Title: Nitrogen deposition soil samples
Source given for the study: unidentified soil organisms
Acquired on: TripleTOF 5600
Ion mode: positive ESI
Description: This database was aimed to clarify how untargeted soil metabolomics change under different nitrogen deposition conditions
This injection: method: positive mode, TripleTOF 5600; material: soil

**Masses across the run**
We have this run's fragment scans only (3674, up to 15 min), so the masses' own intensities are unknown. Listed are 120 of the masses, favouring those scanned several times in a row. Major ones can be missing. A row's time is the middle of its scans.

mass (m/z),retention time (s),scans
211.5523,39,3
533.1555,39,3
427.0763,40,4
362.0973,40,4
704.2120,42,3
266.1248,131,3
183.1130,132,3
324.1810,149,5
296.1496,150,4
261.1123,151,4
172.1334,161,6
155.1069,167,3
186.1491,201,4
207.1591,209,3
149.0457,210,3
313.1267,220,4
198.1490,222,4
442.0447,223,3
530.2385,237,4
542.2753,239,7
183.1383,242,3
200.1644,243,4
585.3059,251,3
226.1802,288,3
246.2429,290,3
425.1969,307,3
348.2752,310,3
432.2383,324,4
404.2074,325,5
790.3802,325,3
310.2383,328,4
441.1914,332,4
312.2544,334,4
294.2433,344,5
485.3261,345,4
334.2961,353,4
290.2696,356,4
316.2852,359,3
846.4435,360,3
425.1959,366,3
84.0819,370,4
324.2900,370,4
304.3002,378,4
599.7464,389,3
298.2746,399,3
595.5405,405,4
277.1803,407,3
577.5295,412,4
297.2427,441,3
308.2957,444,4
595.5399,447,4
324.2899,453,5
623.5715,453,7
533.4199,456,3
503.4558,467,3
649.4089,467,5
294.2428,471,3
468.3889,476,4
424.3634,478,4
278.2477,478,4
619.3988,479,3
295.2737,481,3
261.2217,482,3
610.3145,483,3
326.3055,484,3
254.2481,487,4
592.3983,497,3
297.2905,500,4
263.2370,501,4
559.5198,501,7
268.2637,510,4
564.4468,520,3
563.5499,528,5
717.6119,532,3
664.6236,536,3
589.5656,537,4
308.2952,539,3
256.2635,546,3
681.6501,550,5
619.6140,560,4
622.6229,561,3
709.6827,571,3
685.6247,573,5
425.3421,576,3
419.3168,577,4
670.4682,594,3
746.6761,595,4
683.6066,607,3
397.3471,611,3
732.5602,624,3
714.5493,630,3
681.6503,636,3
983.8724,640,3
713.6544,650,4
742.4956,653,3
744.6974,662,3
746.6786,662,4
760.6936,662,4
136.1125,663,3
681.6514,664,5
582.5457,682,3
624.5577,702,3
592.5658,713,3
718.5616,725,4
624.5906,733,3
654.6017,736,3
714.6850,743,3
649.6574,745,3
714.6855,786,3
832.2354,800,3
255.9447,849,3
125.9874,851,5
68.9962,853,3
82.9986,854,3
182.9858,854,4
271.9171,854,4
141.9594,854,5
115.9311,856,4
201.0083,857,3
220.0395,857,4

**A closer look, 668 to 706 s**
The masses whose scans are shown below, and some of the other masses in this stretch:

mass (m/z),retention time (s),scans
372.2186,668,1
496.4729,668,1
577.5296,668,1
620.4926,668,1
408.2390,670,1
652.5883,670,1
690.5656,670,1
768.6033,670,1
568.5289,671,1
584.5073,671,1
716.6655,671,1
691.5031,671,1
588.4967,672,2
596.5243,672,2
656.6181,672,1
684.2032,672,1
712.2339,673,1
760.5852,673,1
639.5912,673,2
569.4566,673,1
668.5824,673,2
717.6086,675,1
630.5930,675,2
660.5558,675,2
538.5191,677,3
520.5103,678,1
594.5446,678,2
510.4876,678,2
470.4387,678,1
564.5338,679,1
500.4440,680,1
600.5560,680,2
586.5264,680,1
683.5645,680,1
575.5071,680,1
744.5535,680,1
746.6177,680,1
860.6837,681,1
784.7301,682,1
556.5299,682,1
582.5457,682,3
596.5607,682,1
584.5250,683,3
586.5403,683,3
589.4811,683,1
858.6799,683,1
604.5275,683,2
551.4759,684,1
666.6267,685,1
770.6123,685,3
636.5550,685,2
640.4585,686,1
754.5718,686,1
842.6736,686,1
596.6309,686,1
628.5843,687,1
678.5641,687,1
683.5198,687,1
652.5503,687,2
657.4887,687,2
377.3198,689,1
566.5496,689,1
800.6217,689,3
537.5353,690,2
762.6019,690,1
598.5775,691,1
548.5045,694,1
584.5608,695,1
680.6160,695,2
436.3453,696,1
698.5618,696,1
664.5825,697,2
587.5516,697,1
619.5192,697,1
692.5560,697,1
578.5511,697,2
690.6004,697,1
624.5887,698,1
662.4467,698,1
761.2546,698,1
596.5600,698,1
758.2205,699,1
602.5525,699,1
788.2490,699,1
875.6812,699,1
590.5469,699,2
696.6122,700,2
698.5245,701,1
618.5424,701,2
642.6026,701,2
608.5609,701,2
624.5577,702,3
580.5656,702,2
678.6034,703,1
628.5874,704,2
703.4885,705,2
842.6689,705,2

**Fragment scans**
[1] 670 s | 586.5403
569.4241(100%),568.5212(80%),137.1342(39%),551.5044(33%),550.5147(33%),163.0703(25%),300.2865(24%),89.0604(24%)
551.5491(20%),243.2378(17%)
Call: Best ion formula, uncertain: C35H72NO5+.

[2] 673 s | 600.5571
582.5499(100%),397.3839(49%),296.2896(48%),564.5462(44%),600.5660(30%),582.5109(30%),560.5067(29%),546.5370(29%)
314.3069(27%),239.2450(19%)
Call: Best ion formula, uncertain: C36H74NO5+.

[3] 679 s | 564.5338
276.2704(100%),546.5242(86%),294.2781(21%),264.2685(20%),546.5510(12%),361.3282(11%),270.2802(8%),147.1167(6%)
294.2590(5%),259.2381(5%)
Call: Ion formula C36H70NO3+; adduct and structure open. Class: Sphingolipids.
Fragment ions:
- 546.5242 C36H68NO2+ (loss of H2O)
- 294.2781 C19H36NO+
- 276.2704 C19H34N+
- 270.2802 C17H36NO+
- 264.2685 C18H34N+
- 147.1167 C11H15+

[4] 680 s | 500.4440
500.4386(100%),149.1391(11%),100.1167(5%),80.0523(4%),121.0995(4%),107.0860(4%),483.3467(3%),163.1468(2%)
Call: Low-mass fragments fit 149.1391 C5H17N4O+, 107.0860 C8H11+.

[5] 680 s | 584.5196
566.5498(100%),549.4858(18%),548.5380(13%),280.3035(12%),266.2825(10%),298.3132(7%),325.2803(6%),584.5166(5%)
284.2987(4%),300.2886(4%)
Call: Ion formula C35H70NO5+; adduct and structure open. Much of the strong signal is not assigned to this ion.

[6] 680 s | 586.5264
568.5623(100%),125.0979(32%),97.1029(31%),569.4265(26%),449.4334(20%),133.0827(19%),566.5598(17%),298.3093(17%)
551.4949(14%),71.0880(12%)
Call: Best ion formula, uncertain: C35H70NO5+. What was isolated is the M+2 isotope of that ion.

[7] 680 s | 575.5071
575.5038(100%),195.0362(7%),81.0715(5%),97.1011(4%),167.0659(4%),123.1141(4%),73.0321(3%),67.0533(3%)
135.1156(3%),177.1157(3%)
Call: Best ion formula, uncertain: C35H68NaO4+. This ion alone may not settle the call.
Fragment ions:
- 575.5038 C35H68NaO4+ (precursor)
- 97.1011 C7H13+
- 81.0715 C6H9+

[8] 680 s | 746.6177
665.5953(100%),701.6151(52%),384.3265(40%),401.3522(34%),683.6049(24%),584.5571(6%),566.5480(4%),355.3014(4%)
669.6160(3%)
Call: Formula candidates: C41H85N3O6P+, score 0.13.

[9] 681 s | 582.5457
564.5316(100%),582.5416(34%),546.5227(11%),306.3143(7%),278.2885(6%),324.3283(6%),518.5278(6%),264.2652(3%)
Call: C36H72NO4+; most likely C36H71NO4 as [M+H]+. No structure assigned.
Fragment ions:
- 582.5416 C36H72NO4+ (precursor)
- 564.5316 C36H70NO3+ (loss of H2O)
- 546.5227 C36H68NO2+ (loss of 2 H2O)
- 518.5278 C35H68NO+ (loss of CH2O2 + H2O)
- 324.3283 C21H42NO+
- 306.3143 C21H40N+

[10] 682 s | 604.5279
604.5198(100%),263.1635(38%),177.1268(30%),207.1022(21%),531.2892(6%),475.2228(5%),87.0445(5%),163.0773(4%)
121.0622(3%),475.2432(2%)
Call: Appears at about the same time as scan 9, and the two masses fit one molecule, C36H71NO4, as [M+H]+ there and [M+Na]+ here. From this scan alone: Low-mass fragments fit 87.0445 C4H7O2+. Formula candidates: C38H70NO4+, score 0.33.

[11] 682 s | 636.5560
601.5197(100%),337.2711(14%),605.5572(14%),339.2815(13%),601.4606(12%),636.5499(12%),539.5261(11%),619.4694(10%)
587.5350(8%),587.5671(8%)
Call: C39H74NO5+; most likely C39H70O5 as [M+NH4]+. No structure assigned. Class: Glycerolipids.
Fragment ions:
- 601.5197 C39H69O4+ (loss of H2O + NH3)

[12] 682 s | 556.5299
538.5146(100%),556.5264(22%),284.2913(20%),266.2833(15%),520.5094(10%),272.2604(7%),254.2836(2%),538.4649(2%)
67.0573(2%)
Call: Best ion formula, uncertain: C34H70NO4+. This ion alone may not settle the call.

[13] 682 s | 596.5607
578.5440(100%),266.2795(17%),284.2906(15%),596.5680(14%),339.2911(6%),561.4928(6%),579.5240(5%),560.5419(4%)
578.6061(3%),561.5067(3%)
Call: Best ion formula, uncertain: C37H74NO4+. A better scan would help confirm this.

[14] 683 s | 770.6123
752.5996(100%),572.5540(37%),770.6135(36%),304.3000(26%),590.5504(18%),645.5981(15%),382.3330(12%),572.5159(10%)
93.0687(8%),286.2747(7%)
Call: C44H84NO9+; most likely C44H83NO9 as [M+H]+. No structure assigned. A better scan would help confirm this.
Fragment ions:
- 770.6135 C44H84NO9+ (precursor)
- 752.5996 C44H82NO8+ (loss of H2O)
- 590.5504 C38H72NO3+
- 382.3330 C23H44NO3+
- 304.3000 C21H38N+
- 286.2747 C17H36NO2+
- 93.0687 C7H9+

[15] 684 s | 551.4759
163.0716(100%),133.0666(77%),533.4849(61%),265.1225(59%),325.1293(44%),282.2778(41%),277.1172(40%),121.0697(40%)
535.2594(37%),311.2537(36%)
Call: No annotation.

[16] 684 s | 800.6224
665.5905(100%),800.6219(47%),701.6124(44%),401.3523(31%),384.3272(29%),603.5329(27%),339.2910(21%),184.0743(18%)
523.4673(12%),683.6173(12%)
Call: The ion is best explained as C45H86NO10+.
Fragment ions:
- 800.6219 C45H86NO10+ (precursor)
- 683.6173 C42H83O6+
- 603.5329 C39H71O4+
- 384.3272 C26H42NO+
- 339.2910 C21H39O3+

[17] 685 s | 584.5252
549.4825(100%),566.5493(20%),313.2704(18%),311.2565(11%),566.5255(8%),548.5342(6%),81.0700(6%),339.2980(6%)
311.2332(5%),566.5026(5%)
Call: Ion formula C35H70NO5+; adduct and structure open. A better scan would help confirm this.

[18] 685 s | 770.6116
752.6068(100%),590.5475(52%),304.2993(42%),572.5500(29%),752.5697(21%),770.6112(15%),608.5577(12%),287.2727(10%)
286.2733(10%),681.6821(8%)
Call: C44H84NO9+; most likely C44H83NO9 as [M+H]+. No structure assigned. Class: Sphingolipids.
Fragment ions:
- 770.6112 C44H84NO9+ (precursor)
- 752.6068 C44H82NO8+ (loss of H2O)
- 608.5577 C38H74NO4+
- 590.5475 C38H72NO3+
- 304.2993 C21H38N+
- 287.2727 C21H35+
- 286.2733 C17H36NO2+

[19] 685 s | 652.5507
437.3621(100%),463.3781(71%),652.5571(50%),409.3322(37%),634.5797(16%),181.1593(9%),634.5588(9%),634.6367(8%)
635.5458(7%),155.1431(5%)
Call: [M+NH4]+ of TG 36:2, C39H70O6 (rule-based lipid annotation). Sum composition; the individual chains are not resolved.
Fragment ions:
- 652.5571 C39H74NO6+ (precursor)
- 463.3781 C29H51O4+
- 437.3621 C27H49O4+
- 409.3322 C25H45O4+
- 181.1593 C12H21O+
- 155.1431 C10H19O+

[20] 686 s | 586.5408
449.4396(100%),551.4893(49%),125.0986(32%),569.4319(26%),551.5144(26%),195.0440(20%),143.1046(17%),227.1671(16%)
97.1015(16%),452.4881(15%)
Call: Low-mass fragments fit 97.1015 C7H13+.

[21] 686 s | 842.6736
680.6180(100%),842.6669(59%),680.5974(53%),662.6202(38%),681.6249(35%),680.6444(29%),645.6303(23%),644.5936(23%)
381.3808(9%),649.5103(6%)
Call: Probably HexCer 42:2;O4, C48H91NO10, as [M+H]+.
Fragment ions:
- 842.6669 C48H92NO10+ (precursor)
- 681.6249 C46H81O3+
- 680.6180 C42H82NO5+
- 680.5974 C45H78NO3+
- 662.6202 C46H80NO+
- 645.6303 C47H81+
- 644.5936 C42H78NO3+

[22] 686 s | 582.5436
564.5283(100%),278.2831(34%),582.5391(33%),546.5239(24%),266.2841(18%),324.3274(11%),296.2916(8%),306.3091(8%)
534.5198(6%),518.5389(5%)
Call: Ion formula C36H72NO4+; adduct and structure open.

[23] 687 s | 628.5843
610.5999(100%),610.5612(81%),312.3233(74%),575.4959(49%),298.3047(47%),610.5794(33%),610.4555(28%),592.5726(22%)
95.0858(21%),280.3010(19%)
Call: Best ion formula, uncertain: C38H78NO5+. A better scan would help confirm this.

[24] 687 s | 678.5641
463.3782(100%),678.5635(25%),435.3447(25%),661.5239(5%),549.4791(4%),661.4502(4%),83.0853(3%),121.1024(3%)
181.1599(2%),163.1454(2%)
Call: [M+NH4]+ of TG 38:3, C41H72O6 (rule-based lipid annotation). Sum composition; the individual chains are not resolved.
Fragment ions:
- 678.5635 C41H76NO6+ (precursor)
- 463.3782 C29H51O4+
- 435.3447 C27H47O4+

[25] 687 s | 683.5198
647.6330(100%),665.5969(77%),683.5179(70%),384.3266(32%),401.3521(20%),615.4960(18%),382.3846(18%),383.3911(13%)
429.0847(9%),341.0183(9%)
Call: Comes out with scan 24, and together they fit one molecule, C41H72O6, as [M+NH4]+ there and [M+Na]+ here. So this ion is probably C41H72NaO6+.

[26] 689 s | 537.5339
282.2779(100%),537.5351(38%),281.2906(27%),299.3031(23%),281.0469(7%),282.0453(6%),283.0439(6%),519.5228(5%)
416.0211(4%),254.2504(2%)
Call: [M+H]+ of C34H68N2O2; probably N-[2-(hexadecanoylamino)ethyl]hexadecanamide, CCCCCCCCCCCCCCCC(=O)NCCNC(=O)CCCCCCCCCCCCCCC or a near isomer. Class: Fatty Acyls.
Fragment ions:
- 537.5351 C34H69N2O2+ (precursor)
- 519.5228 C34H67N2O+ (loss of H2O)
- 282.2779 C18H36NO+

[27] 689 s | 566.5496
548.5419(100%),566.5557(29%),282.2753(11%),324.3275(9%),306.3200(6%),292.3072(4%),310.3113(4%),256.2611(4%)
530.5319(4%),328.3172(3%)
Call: C36H72NO3+; most likely C36H71NO3 as [M+H]+. No structure assigned. Class: Sphingolipids.
Fragment ions:
- 566.5557 C36H72NO3+ (precursor)
- 548.5419 C36H70NO2+ (loss of H2O)
- 324.3275 C21H42NO+
- 310.3113 C20H40NO+

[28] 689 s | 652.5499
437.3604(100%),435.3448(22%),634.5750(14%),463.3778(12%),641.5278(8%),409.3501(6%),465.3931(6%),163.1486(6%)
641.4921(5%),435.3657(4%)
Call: Lipid: TG 36:2 (C39H70O6, [M+NH4]+).
Fragment ions:
- 465.3931 C29H53O4+
- 463.3778 C29H51O4+
- 437.3604 C27H49O4+
- 435.3448 C27H47O4+
- 163.1486 C12H19+

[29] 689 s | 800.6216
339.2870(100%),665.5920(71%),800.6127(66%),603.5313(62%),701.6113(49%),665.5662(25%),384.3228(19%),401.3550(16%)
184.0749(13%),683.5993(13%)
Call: Precursor ion composition C45H86NO10+; no structure assigned.
Fragment ions:
- 603.5313 C39H71O4+
- 339.2870 C21H39O3+
- 184.0749 C12H10NO+

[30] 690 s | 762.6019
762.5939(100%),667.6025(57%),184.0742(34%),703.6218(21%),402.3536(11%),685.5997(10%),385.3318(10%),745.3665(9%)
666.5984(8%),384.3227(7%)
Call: phosphatidylcholine; PC 34:0; C42H84NO8P; [M+H]+.
Fragment ions:
- 762.5939 C42H85NO8P+ (precursor)
- 385.3318 C23H45O4+
- 184.0742 C5H15NO4P+

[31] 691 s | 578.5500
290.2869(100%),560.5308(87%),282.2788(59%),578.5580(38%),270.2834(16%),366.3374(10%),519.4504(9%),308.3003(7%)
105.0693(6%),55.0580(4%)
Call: C37H72NO3+; most likely C37H71NO3 as [M+H]+. No structure assigned. A better scan would help confirm this.
Fragment ions:
- 578.5580 C37H72NO3+ (precursor)
- 366.3374 C23H44NO2+
- 290.2869 C20H36N+
- 282.2788 C18H36NO+
- 105.0693 C8H9+

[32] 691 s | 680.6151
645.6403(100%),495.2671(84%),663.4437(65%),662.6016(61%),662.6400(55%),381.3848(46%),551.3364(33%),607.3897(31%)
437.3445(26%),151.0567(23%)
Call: Losses from the precursor: H2O to 662.6016.

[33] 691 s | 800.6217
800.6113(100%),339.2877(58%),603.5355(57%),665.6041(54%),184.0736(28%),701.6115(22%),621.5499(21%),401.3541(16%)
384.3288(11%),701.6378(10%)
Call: The ion is best explained as C45H86NO10+.
Fragment ions:
- 665.6041 C42H81O5+
- 621.5499 C39H73O5+
- 603.5355 C39H71O4+
- 384.3288 C26H42NO+
- 339.2877 C21H39O3+

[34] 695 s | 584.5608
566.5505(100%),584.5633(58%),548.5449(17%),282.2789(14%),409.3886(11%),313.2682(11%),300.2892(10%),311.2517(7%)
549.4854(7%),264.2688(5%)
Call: C36H73NO4, [M+H]+: Cer 36:0;O3 or an isomer (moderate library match). Belongs to ceramide.
Fragment ions:
- 584.5633 C36H74NO4+ (precursor)
- 566.5505 C36H72NO3+ (loss of H2O)
- 300.2892 C18H38NO2+
- 282.2789 C18H36NO+
- 264.2688 C18H34N+

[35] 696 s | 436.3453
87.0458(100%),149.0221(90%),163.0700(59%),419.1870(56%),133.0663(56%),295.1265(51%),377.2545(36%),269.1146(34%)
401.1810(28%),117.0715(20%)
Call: Low-mass fragments fit 87.0458 C4H7O2+.

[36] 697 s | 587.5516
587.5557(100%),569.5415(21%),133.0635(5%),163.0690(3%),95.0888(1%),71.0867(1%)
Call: Best ion formula, uncertain: C38H71N2O2+.
Fragment ions:
- 587.5557 C38H71N2O2+ (precursor)
- 569.5415 C38H69N2O+ (loss of H2O)

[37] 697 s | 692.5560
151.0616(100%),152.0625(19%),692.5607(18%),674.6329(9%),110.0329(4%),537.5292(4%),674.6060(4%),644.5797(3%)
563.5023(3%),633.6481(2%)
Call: Formula candidates: C38H79NO7P+, score 0.30.

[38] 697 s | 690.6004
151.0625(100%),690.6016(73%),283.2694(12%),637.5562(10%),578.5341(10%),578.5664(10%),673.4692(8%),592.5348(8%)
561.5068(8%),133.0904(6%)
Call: Formula candidates: C43H80NO5+, score 0.22.

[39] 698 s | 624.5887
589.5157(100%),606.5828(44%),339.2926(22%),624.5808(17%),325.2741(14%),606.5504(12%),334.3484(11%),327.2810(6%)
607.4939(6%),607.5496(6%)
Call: Best ion formula, uncertain: C39H78NO4+. This ion alone may not settle the call.

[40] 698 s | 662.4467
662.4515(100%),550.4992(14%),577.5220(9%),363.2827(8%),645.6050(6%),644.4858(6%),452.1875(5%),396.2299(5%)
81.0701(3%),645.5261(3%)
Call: Low-mass fragments fit 81.0701 C6H9+.

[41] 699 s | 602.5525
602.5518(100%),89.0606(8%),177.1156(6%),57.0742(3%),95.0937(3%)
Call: Ion formula C37H73NNaO3+; adduct and structure open. This ion alone may not settle the call.

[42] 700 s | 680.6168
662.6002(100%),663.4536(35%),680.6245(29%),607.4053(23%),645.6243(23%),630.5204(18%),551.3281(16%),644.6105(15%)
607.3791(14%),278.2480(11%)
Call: Best ion formula, uncertain: C42H82NO5+.

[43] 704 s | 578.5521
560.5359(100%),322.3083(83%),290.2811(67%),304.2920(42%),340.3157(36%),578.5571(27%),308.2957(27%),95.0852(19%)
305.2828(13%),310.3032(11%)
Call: Best ion formula, uncertain: C37H72NO3+. A better scan would help confirm this.

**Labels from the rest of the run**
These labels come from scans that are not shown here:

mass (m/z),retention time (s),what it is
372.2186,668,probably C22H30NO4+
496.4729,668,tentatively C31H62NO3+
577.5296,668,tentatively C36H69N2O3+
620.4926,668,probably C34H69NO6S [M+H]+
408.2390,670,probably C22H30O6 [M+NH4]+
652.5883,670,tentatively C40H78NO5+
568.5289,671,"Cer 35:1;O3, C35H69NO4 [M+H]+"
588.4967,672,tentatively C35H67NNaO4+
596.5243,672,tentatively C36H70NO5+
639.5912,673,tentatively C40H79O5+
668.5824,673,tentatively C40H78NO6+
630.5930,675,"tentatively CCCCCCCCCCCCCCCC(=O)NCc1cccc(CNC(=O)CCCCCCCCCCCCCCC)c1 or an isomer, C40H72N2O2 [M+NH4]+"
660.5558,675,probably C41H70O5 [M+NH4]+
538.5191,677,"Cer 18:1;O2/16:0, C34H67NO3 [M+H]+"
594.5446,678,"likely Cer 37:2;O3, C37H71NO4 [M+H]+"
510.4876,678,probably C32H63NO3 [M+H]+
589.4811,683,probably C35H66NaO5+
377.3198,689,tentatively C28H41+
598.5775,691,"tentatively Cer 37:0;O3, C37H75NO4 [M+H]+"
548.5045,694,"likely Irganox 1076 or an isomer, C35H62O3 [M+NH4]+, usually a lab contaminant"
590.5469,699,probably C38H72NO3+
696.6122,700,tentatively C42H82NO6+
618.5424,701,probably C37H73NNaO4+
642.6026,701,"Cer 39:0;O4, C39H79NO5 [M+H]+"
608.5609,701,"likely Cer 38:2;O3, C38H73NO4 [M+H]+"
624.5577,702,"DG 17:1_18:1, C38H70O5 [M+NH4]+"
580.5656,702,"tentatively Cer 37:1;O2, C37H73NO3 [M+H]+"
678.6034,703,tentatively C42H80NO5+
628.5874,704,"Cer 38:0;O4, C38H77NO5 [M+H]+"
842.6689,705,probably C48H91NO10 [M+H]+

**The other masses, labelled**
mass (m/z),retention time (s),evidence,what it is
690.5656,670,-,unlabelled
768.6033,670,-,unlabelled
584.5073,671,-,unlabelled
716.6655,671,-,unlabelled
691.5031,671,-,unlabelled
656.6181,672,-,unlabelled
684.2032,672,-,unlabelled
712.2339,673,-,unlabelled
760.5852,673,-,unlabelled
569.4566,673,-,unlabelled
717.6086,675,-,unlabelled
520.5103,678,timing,probably [M+H-H2O]+ of the molecule that gives 538.5191 (Cer 18:1;O2/16:0)
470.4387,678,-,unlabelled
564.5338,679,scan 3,C36H70NO3+
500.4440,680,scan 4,unlabelled
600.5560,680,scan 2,tentatively C36H74NO5+
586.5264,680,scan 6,perhaps an isotope peak of C35H70NO5+
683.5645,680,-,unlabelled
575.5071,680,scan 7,tentatively C35H68NaO4+
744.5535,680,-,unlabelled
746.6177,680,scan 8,unlabelled
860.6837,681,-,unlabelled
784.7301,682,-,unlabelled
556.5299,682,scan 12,tentatively C34H70NO4+
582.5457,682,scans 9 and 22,probably C36H71NO4 [M+H]+
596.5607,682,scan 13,tentatively C37H74NO4+
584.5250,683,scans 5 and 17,probably C35H70NO5+ (the spectrum may be mixed)
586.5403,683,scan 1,tentatively C35H72NO5+
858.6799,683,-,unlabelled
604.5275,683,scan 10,unlabelled
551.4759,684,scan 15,unlabelled
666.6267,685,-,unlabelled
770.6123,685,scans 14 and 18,probably C44H83NO9 [M+H]+
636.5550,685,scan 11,probably C39H70O5 [M+NH4]+
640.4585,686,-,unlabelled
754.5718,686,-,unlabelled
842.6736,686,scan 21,"likely HexCer 42:2;O4, C48H91NO10 [M+H]+"
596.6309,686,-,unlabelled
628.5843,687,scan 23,tentatively C38H78NO5+
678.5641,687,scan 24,"TG 38:3, C41H72O6 [M+NH4]+"
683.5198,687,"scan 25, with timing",probably [M+Na]+ of the molecule that gives 678.5641 (TG 38:3)
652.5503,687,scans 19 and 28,"TG 36:2, C39H70O6 [M+NH4]+"
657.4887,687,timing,probably [M+K]+ of the molecule that gives 636.5550 (C39H70O5)
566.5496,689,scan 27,probably C36H71NO3 [M+H]+
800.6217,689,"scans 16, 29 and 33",C45H86NO10+
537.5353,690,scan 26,"likely N-[2-(hexadecanoylamino)ethyl]hexadecanamide or an isomer, C34H68N2O2 [M+H]+, usually a lab contaminant"
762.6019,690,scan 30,"PC 34:0, C42H84NO8P [M+H]+"
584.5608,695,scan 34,"tentatively Cer 36:0;O3 or an isomer, C36H73NO4 [M+H]+"
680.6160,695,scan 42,tentatively C42H82NO5+
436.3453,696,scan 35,unlabelled
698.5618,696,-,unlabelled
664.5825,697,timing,probably [M+Na]+ of the molecule that gives 642.6026 (Cer 39:0;O4)
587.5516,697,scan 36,tentatively C38H71N2O2+
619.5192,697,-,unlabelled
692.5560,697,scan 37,unlabelled
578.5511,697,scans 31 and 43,probably C37H71NO3 [M+H]+
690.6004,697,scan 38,unlabelled
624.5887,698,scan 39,tentatively C39H78NO4+
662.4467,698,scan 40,unlabelled
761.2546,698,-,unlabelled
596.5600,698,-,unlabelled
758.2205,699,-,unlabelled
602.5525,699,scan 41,probably C37H73NNaO3+
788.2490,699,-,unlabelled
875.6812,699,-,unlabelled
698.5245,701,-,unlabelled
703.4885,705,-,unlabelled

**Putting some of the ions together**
- At 677 s, 2 masses probably come from one molecule, Cer 18:1;O2/16:0 (C34H67NO3): 538.5191 [M+H]+ and 520.5103 [M+H-H2O]+.
- At 685 s, 2 masses probably come from one molecule, C39H70O5: 636.5550 [M+NH4]+ and 657.4887 [M+K]+.
- At 687 s, 2 masses probably come from one molecule, TG 38:3 (C41H72O6): 678.5641 [M+NH4]+ and 683.5198 [M+Na]+.
- At 701 s, 2 masses probably come from one molecule, Cer 39:0;O4 (C39H79NO5): 642.6026 [M+H]+ and 664.5825 [M+Na]+.